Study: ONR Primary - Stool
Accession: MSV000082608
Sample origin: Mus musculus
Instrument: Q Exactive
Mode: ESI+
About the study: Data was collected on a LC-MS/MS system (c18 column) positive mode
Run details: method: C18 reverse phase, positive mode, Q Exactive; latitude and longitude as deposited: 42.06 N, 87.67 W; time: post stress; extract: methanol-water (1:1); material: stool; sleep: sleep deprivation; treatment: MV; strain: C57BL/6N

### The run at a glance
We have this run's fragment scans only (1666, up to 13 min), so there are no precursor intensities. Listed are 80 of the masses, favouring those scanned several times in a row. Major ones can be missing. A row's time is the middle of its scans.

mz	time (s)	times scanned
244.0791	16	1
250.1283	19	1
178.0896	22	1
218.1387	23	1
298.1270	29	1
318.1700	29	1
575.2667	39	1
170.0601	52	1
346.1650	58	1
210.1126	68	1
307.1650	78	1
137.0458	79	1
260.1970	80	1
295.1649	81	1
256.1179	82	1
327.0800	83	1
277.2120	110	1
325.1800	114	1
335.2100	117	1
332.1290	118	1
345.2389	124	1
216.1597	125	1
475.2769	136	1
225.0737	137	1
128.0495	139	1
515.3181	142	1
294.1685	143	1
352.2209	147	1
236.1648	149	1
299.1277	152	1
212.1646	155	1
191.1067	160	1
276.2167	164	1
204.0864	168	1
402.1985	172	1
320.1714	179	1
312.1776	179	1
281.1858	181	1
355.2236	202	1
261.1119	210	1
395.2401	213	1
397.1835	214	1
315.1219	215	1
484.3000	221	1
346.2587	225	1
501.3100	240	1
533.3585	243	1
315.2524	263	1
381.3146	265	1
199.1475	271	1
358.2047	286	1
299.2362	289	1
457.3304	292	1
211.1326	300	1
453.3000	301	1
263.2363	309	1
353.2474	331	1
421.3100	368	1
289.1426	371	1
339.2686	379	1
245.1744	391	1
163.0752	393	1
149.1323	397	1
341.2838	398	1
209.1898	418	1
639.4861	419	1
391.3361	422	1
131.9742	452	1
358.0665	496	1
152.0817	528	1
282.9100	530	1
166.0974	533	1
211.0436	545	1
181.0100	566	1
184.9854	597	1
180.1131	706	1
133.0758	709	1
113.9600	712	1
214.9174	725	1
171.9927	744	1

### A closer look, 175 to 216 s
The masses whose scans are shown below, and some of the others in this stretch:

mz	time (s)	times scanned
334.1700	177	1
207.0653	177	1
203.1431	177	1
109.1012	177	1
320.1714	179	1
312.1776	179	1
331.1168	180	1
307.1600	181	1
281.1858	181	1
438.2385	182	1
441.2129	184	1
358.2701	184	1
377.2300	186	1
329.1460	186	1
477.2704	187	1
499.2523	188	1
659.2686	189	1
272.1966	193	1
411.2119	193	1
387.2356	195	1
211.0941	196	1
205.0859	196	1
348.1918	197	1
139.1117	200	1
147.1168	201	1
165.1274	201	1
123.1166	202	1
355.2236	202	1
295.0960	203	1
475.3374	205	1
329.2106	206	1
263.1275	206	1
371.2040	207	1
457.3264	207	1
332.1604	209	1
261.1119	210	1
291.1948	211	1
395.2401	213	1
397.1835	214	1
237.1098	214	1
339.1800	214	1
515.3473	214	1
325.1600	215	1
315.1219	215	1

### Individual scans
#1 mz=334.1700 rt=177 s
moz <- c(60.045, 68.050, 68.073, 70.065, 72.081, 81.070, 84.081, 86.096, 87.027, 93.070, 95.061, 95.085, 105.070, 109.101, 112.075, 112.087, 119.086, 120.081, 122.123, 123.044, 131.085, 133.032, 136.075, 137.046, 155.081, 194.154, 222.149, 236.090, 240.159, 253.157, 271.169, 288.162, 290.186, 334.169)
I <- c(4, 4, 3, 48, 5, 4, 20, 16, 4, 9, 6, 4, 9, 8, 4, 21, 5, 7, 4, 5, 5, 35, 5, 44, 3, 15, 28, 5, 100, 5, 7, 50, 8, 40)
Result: C15H28NO5S+; most likely C15H27NO5S as [M+H]+. No structure assigned. Confidence 0.95. Likely class: Carboxylic acids and derivatives.
Chance of each structure for C15H27NO5S [M+H]+: CSCCC(NC(=O)CCCCCCCCC(=O)O)C(=O)O (in silico) (0.22); other (0.78)
Peak assignments: m/z 334.169 C15H28NO5S+ (precursor); m/z 288.162 C14H26NO3S+ (CH2O2 lost); m/z 240.159 C13H22NO3+ (C2H6O2S lost); m/z 222.149 C13H20NO2+; m/z 194.154 C12H20NO+ (C3H8O4S lost); m/z 136.075 C8H10NO+; m/z 133.032 C5H9O2S+; m/z 131.085 C10H11+; m/z 123.044 C7H7O2+; m/z 120.081 C8H10N+; m/z 119.086 C9H11+; m/z 109.101 C8H13+; m/z 105.070 C8H9+; m/z 95.085 C7H11+; m/z 93.070 C7H9+; m/z 86.096 C5H12N+; m/z 84.081 C5H10N+; m/z 81.070 C6H9+; m/z 72.081 C4H10N+; m/z 70.065 C4H8N+; m/z 68.050 C4H6N+; m/z 60.045 C2H6NO+

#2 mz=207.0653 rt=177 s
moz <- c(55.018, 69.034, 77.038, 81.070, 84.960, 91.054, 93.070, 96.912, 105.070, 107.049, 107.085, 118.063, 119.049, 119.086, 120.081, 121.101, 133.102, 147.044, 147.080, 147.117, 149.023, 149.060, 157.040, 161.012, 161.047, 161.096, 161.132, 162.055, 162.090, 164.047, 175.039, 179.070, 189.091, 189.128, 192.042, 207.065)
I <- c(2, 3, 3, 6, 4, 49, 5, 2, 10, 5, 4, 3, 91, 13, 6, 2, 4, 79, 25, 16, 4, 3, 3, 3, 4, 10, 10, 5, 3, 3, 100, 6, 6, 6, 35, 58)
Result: Composition C11H11O4+; not identified further. Confidence 1.00. Likely class: Cinnamic acids and derivatives.
Peak assignments: m/z 207.065 C11H11O4+ (precursor); m/z 192.042 C10H8O4+•; m/z 179.070 C10H11O3+ (CO lost); m/z 175.039 C10H7O3+ (CH4O lost); m/z 147.044 C9H7O2+ (C2H4O2 lost); m/z 119.086 C9H11+ (C2O4 lost); m/z 119.049 C8H7O+ (C3H4O3 lost); m/z 107.085 C8H11+ (C3O4 lost); m/z 107.049 C7H7O+ (C4H4O3 lost); m/z 105.070 C8H9+ (C3H2O4 lost); m/z 93.070 C7H9+ (C4H2O4 lost); m/z 91.054 C7H7+ (C4H4O4 lost)

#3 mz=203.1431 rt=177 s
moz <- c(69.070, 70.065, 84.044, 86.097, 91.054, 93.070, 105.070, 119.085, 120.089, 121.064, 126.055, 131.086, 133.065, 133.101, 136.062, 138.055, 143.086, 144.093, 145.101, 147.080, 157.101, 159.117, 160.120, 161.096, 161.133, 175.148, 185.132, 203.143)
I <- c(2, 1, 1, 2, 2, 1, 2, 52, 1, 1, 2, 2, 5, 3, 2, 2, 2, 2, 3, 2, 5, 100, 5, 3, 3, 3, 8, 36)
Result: Composition C14H19O+; not identified further. Confidence 0.99.
Peak assignments: m/z 203.143 C14H19O+ (precursor); m/z 185.132 C14H17+ (H2O lost); m/z 159.117 C12H15+ (C2H4O lost); m/z 157.101 C12H13+ (C2H6O lost); m/z 133.065 C9H9O+ (C5H10 lost); m/z 119.085 C9H11+ (C5H8O lost)

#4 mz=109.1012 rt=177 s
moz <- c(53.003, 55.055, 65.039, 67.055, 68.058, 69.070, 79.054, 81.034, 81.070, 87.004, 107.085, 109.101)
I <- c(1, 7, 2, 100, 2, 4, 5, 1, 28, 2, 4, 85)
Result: Composition C8H13+; not identified further. May be an in-source fragment. Confidence 1.00.
Peak assignments: m/z 109.101 C8H13+ (precursor); m/z 81.070 C6H9+ (C2H4 lost); m/z 79.054 C6H7+ (C2H6 lost); m/z 67.055 C5H7+ (C3H6 lost); m/z 55.055 C4H7+ (C4H6 lost)

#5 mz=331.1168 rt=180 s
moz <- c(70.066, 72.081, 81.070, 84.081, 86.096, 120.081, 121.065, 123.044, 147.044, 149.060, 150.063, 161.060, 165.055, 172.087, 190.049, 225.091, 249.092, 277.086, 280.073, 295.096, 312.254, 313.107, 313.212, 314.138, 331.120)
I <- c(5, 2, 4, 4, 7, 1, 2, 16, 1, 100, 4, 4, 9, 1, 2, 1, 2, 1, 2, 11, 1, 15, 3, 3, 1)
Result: C18H19O6+; most likely C18H18O6 as [M+H]+. No structure assigned. Confidence 0.98. Likely class: Furanoid lignans.
Chance of each structure for C18H18O6 [M+H]+: 3,4-bis[(3,4-dihydroxyphenyl)methyl]oxolan-2-one, O=C1OCC(Cc2ccc(O)c(O)c2)C1Cc1ccc(O)c(O)c1 (0.13); O=C1OCC(Cc2cc(O)cc(O)c2)C1Cc1cc(O)cc(O)c1 (in silico) (0.06); other (0.81)
Peak assignments: m/z 331.120 C18H19O6+ (precursor); m/z 313.107 C18H17O5+ (H2O lost); m/z 295.096 C18H15O4+ (2 H2O lost); m/z 165.055 C9H9O3+ (C9H10O3 lost); m/z 161.060 C10H9O2+ (C8H10O4 lost); m/z 149.060 C9H9O2+ (C9H10O4 lost); m/z 123.044 C7H7O2+; m/z 81.070 C6H9+

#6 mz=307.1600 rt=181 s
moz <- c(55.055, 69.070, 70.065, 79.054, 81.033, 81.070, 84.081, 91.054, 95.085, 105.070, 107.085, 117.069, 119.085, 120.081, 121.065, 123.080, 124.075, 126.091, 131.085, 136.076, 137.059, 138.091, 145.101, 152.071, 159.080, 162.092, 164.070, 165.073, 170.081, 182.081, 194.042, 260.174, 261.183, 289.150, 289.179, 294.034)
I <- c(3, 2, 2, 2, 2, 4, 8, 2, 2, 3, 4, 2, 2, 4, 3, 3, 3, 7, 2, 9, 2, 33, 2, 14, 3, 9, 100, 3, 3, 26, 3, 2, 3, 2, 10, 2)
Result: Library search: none. Ranked ion formulas (unconfirmed): C11H23N4O6+, score 0.67. If right, neutral C11H22N4O6, [M+H]+. Under C11H23N4O6+: fragment formulas: 182.081 C9H12NO3+, 164.070 C9H10NO2+, 162.092 C10H12NO+, 152.071 C8H10NO2+, 138.091 C8H12NO+, 136.076 C8H10NO+, 126.091 C7H12NO+, 107.085 C8H11+, 84.081 C5H10N+.

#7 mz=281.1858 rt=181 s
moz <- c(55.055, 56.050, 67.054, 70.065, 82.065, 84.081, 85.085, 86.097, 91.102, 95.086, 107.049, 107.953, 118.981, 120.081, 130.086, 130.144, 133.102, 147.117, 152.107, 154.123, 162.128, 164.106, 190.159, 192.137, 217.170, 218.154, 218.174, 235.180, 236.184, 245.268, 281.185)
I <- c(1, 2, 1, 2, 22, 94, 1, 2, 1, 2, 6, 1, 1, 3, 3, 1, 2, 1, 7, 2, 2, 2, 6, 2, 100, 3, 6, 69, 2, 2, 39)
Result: Ion formula probably C15H25N2O3+. Confidence 0.62.
Peak assignments: m/z 281.185 C15H25N2O3+ (precursor); m/z 235.180 C14H23N2O+ (CH2O2 lost); m/z 217.170 C14H21N2+ (CH2O2 + H2O lost); m/z 190.159 C13H20N+ (C2H5NO3 lost); m/z 152.107 C9H14NO+ (C6H11NO2 lost); m/z 107.049 C7H7O+ (C8H18N2O2 lost); m/z 84.081 C5H10N+ (C10H15NO3 lost); m/z 82.065 C5H8N+ (C10H17NO3 lost)

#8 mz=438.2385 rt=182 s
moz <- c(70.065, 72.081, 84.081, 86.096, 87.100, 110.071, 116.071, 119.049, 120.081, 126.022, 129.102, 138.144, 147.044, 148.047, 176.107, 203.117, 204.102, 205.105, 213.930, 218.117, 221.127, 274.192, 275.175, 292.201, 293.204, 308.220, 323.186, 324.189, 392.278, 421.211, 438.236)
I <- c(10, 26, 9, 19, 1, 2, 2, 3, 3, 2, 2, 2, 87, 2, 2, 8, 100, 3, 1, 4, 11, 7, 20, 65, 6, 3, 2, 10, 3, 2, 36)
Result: Tentative: Dicoumaroyl Spermidine (C25H31N3O4, [M+H]+), O=C(C=Cc1ccc(O)cc1)NCCCCNCCCNC(=O)C=Cc1ccc(O)cc1, or a close isomer. Class: Benzene and substituted derivatives.
Peak assignments: m/z 438.236 C25H32N3O4+ (precursor); m/z 421.211 C25H29N2O4+ (NH3 lost); m/z 292.201 C16H26N3O2+ (C9H6O2 lost); m/z 275.175 C16H23N2O2+ (C9H9NO2 lost); m/z 274.192 C16H24N3O+ (C9H8O3 lost); m/z 221.127 C12H17N2O2+; m/z 204.102 C12H14NO2+; m/z 203.117 C12H15N2O+; m/z 147.044 C9H7O2+; m/z 119.049 C8H7O+; m/z 72.081 C4H10N+

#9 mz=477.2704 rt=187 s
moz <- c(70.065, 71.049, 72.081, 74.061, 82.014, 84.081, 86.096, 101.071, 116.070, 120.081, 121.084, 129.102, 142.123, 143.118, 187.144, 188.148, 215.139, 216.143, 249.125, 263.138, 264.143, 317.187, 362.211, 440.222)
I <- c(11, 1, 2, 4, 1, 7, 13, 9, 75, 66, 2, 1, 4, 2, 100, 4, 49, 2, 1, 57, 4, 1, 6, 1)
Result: C24H37N4O6+; most likely C24H36N4O6 as [M+H]+. No structure assigned. Confidence 1.00. Likely class: Polypeptides.
Chance of each structure for C24H36N4O6 [M+H]+: CCC(C)C(NC(=O)C(N)C(C)O)C(=O)NC(Cc1ccccc1)C(=O)N1CCCC1C(=O)O (in silico) (0.19); CC(C)CC(NC(=O)C(N)C(C)O)C(=O)NC(Cc1ccccc1)C(=O)N1CCCC1C(=O)O (in silico) (0.03); other (0.78)
Peak assignments: m/z 263.138 C14H19N2O3+; m/z 215.139 C10H19N2O3+; m/z 187.144 C9H19N2O2+; m/z 142.123 C8H16NO+; m/z 120.081 C8H10N+; m/z 116.070 C5H10NO2+; m/z 101.071 C4H9N2O+; m/z 86.096 C5H12N+; m/z 84.081 C5H10N+; m/z 74.061 C3H8NO+; m/z 70.065 C4H8N+

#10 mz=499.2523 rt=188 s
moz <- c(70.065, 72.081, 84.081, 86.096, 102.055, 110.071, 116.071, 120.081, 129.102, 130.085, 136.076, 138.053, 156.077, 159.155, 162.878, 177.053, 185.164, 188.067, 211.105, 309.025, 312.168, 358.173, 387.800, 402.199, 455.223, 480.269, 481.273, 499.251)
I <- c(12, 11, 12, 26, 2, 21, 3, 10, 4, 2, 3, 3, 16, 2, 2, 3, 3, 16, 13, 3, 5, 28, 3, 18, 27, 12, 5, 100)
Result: Elutes with scan 9, and together they fit one molecule, C24H36N4O6, as [M+H]+ there and [M+Na]+ here. So this ion is probably C24H36N4NaO6+.
Chance of each structure for C24H36N4O6 [M+Na]+: CCC(C)C(N)C(=O)NC(C(=O)NC(Cc1ccccc1)C(=O)N1CCCC1C(=O)O)C(C)O (in silico) (0.10); CCC(C)C(NC(=O)C(N)C(C)O)C(=O)NC(Cc1ccccc1)C(=O)N1CCCC1C(=O)O (in silico) (0.04); other (0.86)
Peak assignments: m/z 499.251 C24H36N4NaO6+ (precursor); m/z 402.199 C19H29N3NaO5+ (C5H7NO lost); m/z 358.173 C17H25N3NaO4+ (C7H11NO2 lost); m/z 312.168 C16H23N3NaO2+ (C8H13NO4 lost); m/z 211.105 C8H16N2NaO3+; m/z 185.164 C10H21N2O+; m/z 156.077 C6H10N3O2+; m/z 138.053 C5H9NNaO2+; m/z 136.076 C8H10NO+; m/z 130.085 C6H12NO2+; m/z 129.102 C6H13N2O+; m/z 120.081 C8H10N+; m/z 116.071 C5H10NO2+; m/z 110.071 C5H8N3+; m/z 102.055 C4H8NO2+; m/z 86.096 C5H12N+; m/z 84.081 C5H10N+; m/z 72.081 C4H10N+; m/z 70.065 C4H8N+

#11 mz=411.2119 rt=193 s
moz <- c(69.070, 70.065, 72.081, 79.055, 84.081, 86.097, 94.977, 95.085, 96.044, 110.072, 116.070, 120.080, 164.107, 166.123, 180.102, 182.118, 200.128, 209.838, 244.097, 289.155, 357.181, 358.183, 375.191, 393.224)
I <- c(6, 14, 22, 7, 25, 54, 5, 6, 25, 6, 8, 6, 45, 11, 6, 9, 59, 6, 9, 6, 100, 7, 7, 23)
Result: C20H31N2O7+; most likely C20H30N2O7 as [M+H]+. No structure assigned. A better scan would help confirm this. Confidence 0.84.
Peak assignments: m/z 375.191 C20H27N2O5+ (2 H2O lost); m/z 357.181 C20H25N2O4+ (3 H2O lost); m/z 289.155 C16H21N2O3+ (C4H10O4 lost); m/z 200.128 C10H18NO3+; m/z 182.118 C10H16NO2+; m/z 180.102 C10H14NO2+; m/z 166.123 C10H16NO+; m/z 164.107 C10H14NO+; m/z 120.080 C8H10N+; m/z 116.070 C5H10NO2+; m/z 96.044 C5H6NO+; m/z 95.085 C7H11+; m/z 86.097 C5H12N+; m/z 84.081 C5H10N+; m/z 79.055 C6H7+; m/z 72.081 C4H10N+; m/z 70.065 C4H8N+; m/z 69.070 C5H9+

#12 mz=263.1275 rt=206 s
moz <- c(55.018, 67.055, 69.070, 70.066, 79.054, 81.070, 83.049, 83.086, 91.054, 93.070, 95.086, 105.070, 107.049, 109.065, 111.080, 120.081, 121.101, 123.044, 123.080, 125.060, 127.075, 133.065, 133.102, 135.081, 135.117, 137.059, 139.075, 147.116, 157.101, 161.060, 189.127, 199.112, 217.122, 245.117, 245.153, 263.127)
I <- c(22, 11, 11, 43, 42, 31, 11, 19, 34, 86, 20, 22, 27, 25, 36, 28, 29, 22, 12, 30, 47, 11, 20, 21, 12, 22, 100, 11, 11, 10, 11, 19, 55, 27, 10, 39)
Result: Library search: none. No confident formula. Neutral losses: H2O to 245.117, CH2O2 to 217.122, CH2O2 + H2O to 199.112, C2H2O3 to 189.127. Fragments with one fitting formula: 157.101 C12H13+, 147.116 C11H15+, 135.117 C10H15+, 135.081 C9H11O+, 133.102 C10H13+, 127.075 C7H11O2+, 125.060 C7H9O2+, 123.080 C8H11O+, 123.044 C7H7O2+, 121.101 C9H13+, 120.081 C8H10N+, 109.065 C7H9O+, 105.070 C8H9+, 95.086 C7H11+, 93.070 C7H9+, 91.054 C7H7+, 83.086 C6H11+, 83.049 C5H7O+, 81.070 C6H9+, 79.054 C6H7+, 70.066 C4H8N+, 69.070 C5H9+, 67.055 C5H7+, 55.018 C3H3O+. Possible markers: 120.081 (phenylalanine immonium), 91.054 (benzyl or tropylium), 70.066 (proline immonium).

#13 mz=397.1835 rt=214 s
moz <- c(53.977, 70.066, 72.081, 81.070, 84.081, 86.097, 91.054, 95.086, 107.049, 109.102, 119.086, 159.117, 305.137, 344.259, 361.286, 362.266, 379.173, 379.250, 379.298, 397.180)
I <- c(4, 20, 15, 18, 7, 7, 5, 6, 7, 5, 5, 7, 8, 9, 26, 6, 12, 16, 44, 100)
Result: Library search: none. No confident formula. Neutral losses: H2O to 379.173. Fragments with one fitting formula: 159.117 C12H15+, 119.086 C9H11+, 109.102 C8H13+, 107.049 C7H7O+, 95.086 C7H11+, 91.054 C7H7+, 86.097 C5H12N+, 84.081 C5H10N+, 81.070 C6H9+, 72.081 C4H10N+, 70.066 C4H8N+. Possible markers: 86.097 (leucine or isoleucine immonium), 84.081 (lysine or pipecolate immonium), 70.066 (proline immonium).

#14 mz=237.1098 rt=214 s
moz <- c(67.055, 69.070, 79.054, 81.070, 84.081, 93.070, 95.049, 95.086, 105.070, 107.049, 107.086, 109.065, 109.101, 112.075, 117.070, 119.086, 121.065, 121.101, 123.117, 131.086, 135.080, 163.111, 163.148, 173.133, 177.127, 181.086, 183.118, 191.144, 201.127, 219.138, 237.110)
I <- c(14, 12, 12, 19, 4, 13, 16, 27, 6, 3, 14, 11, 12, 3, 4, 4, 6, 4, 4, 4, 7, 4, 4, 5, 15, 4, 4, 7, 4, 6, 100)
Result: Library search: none. No confident formula. Fragments with one fitting formula: 123.117 C9H15+, 121.101 C9H13+, 109.101 C8H13+, 109.065 C7H9O+, 107.086 C8H11+, 95.086 C7H11+, 95.049 C6H7O+, 93.070 C7H9+, 84.081 C5H10N+, 81.070 C6H9+, 79.054 C6H7+, 69.070 C5H9+, 67.055 C5H7+. Possible markers: 84.081 (lysine or pipecolate immonium).

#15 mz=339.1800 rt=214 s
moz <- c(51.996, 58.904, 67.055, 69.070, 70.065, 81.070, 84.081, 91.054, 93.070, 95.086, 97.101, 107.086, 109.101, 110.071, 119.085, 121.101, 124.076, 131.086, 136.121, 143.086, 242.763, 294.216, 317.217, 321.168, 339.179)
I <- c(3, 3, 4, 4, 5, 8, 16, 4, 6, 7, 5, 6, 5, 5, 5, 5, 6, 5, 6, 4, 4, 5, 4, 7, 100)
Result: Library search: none. No confident formula. Fragments with one fitting formula: 143.086 C11H11+, 131.086 C10H11+, 124.076 C7H10NO+, 121.101 C9H13+, 119.085 C9H11+, 110.071 C5H8N3+, 109.101 C8H13+, 107.086 C8H11+, 97.101 C7H13+, 95.086 C7H11+, 93.070 C7H9+, 91.054 C7H7+, 84.081 C5H10N+, 81.070 C6H9+, 70.065 C4H8N+, 69.070 C5H9+, 67.055 C5H7+. Possible markers: 110.071 (histidine immonium), 91.054 (benzyl or tropylium), 84.081 (lysine or pipecolate immonium).

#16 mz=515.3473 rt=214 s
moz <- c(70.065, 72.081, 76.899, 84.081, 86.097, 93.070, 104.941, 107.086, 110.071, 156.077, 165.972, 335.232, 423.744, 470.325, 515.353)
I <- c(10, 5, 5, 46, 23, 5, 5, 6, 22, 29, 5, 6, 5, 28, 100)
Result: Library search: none. No confident formula. Neutral losses: CH3NO to 470.325. Fragments with one fitting formula: 110.071 C5H8N3+, 107.086 C8H11+, 93.070 C7H9+, 86.097 C5H12N+, 84.081 C5H10N+, 72.081 C4H10N+, 70.065 C4H8N+. Possible markers: 110.071 (histidine immonium), 86.097 (leucine or isoleucine immonium), 84.081 (lysine or pipecolate immonium).

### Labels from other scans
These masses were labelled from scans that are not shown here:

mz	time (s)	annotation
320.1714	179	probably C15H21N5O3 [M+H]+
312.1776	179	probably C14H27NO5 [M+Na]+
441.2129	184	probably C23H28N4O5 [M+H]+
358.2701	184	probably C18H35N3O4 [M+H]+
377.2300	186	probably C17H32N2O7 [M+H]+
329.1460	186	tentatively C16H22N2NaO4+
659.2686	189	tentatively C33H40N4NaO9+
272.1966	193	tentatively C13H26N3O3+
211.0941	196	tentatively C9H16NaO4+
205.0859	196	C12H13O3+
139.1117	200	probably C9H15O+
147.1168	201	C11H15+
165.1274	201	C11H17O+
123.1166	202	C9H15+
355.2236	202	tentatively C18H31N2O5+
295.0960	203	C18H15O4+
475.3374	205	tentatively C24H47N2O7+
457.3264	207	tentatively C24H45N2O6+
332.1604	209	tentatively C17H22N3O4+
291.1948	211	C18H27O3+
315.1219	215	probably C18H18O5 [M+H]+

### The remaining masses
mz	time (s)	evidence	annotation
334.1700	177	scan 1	probably C15H27NO5S [M+H]+
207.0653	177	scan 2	C11H11O4+
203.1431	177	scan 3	C14H19O+
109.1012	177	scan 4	C8H13+
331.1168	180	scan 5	probably C18H18O6 [M+H]+
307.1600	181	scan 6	unlabelled
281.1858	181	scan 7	tentatively C15H25N2O3+
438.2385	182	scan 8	tentatively Dicoumaroyl Spermidine or an isomer, C25H31N3O4 [M+H]+
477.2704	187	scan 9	probably C24H36N4O6 [M+H]+
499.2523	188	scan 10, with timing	probably [M+Na]+ of the molecule that gives 477.2704 (C24H36N4O6)
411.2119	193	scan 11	probably C20H30N2O7 [M+H]+
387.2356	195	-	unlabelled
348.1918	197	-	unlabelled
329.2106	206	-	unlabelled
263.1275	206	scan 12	unlabelled
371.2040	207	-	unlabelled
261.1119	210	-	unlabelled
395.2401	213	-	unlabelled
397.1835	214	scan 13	unlabelled
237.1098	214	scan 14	unlabelled
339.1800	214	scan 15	unlabelled
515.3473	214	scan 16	unlabelled
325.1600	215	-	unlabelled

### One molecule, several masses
- At 187 s, 2 masses probably come from one molecule, C24H36N4O6: 477.2704 [M+H]+ and 499.2523 [M+Na]+.